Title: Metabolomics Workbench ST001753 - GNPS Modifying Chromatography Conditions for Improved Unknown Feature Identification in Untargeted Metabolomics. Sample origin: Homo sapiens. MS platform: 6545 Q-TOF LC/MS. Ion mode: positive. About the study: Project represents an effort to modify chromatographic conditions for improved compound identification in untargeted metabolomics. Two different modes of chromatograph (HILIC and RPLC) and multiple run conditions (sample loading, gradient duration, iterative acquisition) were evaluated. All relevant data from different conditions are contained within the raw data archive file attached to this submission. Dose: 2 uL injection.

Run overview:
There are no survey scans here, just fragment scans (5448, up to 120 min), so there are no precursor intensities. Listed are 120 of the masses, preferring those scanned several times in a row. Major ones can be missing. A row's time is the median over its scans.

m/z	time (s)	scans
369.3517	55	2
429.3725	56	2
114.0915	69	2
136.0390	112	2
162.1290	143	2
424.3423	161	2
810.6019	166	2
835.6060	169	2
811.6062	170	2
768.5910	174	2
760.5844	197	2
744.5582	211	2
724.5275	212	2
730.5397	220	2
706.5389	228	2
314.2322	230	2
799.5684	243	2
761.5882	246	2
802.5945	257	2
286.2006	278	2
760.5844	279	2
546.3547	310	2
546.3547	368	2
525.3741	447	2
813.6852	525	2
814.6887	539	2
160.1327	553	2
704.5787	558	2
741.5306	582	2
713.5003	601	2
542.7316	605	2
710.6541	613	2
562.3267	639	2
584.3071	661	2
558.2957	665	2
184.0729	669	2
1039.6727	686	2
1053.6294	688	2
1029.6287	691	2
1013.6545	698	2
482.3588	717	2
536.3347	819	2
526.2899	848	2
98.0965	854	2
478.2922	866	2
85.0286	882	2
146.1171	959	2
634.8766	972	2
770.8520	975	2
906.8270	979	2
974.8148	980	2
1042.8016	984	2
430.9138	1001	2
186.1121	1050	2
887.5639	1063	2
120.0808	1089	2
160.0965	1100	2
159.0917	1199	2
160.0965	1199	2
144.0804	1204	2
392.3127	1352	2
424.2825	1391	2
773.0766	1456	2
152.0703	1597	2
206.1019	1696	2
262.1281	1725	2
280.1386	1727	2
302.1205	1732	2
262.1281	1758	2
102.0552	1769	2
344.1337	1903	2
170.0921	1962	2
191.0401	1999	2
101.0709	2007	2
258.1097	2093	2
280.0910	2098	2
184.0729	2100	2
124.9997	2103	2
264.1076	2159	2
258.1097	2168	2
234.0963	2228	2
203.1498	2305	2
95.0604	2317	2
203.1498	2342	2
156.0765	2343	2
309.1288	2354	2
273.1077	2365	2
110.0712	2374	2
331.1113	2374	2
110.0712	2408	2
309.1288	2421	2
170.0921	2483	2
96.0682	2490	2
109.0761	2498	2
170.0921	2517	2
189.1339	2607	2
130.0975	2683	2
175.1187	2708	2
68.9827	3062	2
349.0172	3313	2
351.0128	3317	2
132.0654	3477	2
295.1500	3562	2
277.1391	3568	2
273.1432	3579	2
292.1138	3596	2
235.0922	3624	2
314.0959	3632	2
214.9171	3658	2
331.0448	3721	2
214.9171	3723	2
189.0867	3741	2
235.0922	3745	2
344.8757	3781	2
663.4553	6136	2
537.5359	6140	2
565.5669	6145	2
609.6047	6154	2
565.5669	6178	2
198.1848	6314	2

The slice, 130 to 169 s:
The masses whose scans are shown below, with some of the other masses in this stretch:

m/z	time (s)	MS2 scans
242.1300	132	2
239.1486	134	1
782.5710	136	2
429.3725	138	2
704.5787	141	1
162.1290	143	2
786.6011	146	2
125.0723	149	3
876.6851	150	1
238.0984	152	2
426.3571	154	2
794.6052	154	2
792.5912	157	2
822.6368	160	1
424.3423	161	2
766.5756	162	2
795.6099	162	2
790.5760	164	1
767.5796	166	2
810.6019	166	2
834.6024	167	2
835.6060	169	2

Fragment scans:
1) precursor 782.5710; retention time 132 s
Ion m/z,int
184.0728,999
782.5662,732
C44H81NO8P+; most likely C44H80NO8P as [M+H]+. No structure assigned. Likely class: Glycerophospholipids.
Peaks: 782.5662 precursor; 184.0728 C5H15NO4P+

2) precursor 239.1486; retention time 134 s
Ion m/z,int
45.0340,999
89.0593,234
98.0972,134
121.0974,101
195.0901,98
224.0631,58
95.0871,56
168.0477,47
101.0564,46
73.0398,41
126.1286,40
[M+H]+ of C10H22O6; best candidate, uncertain: pentaethylene glycol, OCCOCCOCCOCCOCCO. This spectrum alone may not be enough to confirm it.
Peaks: 89.0593 C4H9O2+ (loss of C6H14O4); 45.0340 C2H5O+ (loss of C8H18O5)
Structure candidates for C10H22O6 [M+H]+, most likely first: pentaethylene glycol, OCCOCCOCCOCCOCCO 52%; something else 48%

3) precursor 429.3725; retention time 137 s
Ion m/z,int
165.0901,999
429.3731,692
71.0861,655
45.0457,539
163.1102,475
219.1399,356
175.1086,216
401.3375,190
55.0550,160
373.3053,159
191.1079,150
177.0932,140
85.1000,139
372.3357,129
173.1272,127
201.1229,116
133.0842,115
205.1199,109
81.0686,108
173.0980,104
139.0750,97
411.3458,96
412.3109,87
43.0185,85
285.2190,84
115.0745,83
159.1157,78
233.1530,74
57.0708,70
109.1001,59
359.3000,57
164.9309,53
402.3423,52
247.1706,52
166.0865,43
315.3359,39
The ion is C29H49O2+.

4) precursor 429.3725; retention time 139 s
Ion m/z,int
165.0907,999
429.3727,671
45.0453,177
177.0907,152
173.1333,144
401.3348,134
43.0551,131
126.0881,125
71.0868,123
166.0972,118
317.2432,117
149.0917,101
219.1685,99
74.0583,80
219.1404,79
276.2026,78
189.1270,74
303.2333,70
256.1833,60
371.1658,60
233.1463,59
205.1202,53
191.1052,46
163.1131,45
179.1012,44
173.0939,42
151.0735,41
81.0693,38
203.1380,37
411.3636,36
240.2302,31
The ion is C29H49O2+.
Peaks: 429.3727 precursor; 191.1052 C12H15O2+; 189.1270 C13H17O+; 177.0907 C11H13O2+; 165.0907 C10H13O2+; 43.0551 C3H7+

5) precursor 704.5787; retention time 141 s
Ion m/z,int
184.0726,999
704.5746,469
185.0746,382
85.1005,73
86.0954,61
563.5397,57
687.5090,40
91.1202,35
Small ions: 86.0954 C5H12N+, 85.1005 C6H13+.

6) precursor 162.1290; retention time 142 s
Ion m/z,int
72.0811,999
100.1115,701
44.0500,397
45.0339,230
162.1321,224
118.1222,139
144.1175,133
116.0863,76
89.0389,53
Neutral losses: H2O to 144.1175. Small ions: 100.1115 C6H14N+, 89.0389 C7H5+, 44.0500 C2H6N+.

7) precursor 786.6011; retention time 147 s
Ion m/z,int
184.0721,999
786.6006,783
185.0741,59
Fragments are those of a phosphatidylcholine. Mass fits PC 36:2, C44H84NO8P, as [M+H]+.
Peaks: 786.6006 precursor; 184.0721 C5H15NO4P+

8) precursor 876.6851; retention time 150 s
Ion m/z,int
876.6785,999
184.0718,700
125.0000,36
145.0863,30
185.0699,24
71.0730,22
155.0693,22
Level 3: PC O-44:6 | C52H94NO7P | [M+H]+.
Peaks: 876.6785 precursor; 184.0718 C5H15NO4P+; 145.0863 C7H13O3+; 125.0000 C2H6O4P+

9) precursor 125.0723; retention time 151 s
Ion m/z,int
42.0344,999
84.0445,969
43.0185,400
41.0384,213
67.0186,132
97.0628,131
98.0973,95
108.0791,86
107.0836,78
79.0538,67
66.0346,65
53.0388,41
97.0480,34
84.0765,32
Small ions: 84.0445 C4H6NO+, 79.0538 C6H7+, 67.0186 C4H3O+, 66.0346 C4H4N+, 43.0185 C2H3O+, 42.0344 C2H4N+, 41.0384 C3H5+. Often a marker: 84.0445 (glutamate or glutamine fragment); isomers are possible.

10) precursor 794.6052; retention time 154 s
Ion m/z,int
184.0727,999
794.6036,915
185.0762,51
C46H85NO7P+; most likely C46H84NO7P as [M+H]+. No structure assigned. Likely class: Glycerophospholipids.
Peaks: 794.6036 precursor; 184.0727 C5H15NO4P+

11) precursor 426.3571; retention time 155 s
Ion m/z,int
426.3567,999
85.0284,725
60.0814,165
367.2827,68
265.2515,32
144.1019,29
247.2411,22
The ion is C25H48NO4+. Likely class: Fatty Acyls.
Peaks: 426.3567 precursor; 367.2827 C22H39O4+ (loss of C3H9N); 265.2515 C18H33O+ (loss of C7H15NO3); 85.0284 C4H5O2+; 60.0814 C3H10N+

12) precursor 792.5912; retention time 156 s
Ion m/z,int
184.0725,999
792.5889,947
Probably PC O-38:6, C46H82NO7P, as [M+H]+.
Peaks: 792.5889 precursor; 184.0725 C5H15NO4P+

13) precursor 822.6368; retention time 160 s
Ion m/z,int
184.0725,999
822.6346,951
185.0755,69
Lipid: PC O-40:5 (C48H88NO7P, [M+H]+).
Peaks: 822.6346 precursor; 184.0725 C5H15NO4P+

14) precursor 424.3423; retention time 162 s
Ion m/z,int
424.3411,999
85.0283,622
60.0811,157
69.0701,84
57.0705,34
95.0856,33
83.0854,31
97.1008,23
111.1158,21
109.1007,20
The ion is C25H46NO4+. Likely class: Fatty Acyls.
Peaks: 424.3411 precursor; 95.0856 C7H11+; 85.0283 C4H5O2+; 83.0854 C6H11+; 69.0701 C5H9+; 60.0811 C3H10N+; 57.0705 C4H9+

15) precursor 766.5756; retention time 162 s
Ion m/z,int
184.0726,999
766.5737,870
The ion is C44H81NO7P+. Likely class: Glycerophospholipids.
Peaks: 766.5737 precursor; 184.0726 C5H15NO4P+

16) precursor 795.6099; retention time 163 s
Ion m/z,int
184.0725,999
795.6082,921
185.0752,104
Probably PC O-38:5, C46H84NO7P, as [M+H]+. What was isolated is the M+1 isotope of that ion.

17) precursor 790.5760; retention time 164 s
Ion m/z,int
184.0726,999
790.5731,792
Tentative composition C44H82NNaO7P+. This ion alone may not settle the call.

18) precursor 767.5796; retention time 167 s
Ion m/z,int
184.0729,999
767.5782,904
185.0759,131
The ion is C44H81NO7P+. Likely class: Glycerophospholipids. What was isolated is the M+1 isotope of that ion.

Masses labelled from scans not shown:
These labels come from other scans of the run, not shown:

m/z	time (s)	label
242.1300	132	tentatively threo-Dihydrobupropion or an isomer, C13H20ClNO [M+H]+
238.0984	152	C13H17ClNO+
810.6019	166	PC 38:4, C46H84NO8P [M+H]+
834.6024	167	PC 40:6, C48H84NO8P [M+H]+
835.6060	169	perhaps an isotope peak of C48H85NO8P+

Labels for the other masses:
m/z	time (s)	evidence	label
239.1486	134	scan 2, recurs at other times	tentatively pentaethylene glycol, C10H22O6 [M+H]+, usually a lab contaminant (perhaps background, or a peak's tail)
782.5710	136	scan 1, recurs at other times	probably C44H80NO8P [M+H]+ (perhaps background, or a peak's tail)
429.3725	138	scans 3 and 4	probably C29H49O2+
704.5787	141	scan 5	unassigned
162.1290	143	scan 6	unassigned
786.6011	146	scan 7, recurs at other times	PC 36:2, C44H84NO8P [M+H]+ (perhaps background, or a peak's tail)
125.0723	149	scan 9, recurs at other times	unassigned (perhaps background, or a peak's tail)
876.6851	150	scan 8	PC O-44:6, C52H94NO7P [M+H]+
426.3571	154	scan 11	C25H48NO4+
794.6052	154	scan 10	probably C46H84NO7P [M+H]+
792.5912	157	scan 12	likely PC O-38:6, C46H82NO7P [M+H]+
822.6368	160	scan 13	PC O-40:5, C48H88NO7P [M+H]+
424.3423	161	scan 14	C25H46NO4+
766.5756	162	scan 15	C44H81NO7P+
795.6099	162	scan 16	perhaps an isotope peak of C46H85NO7P+
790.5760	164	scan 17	tentatively C44H82NNaO7P+
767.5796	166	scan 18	perhaps an isotope peak of C44H81NO7P+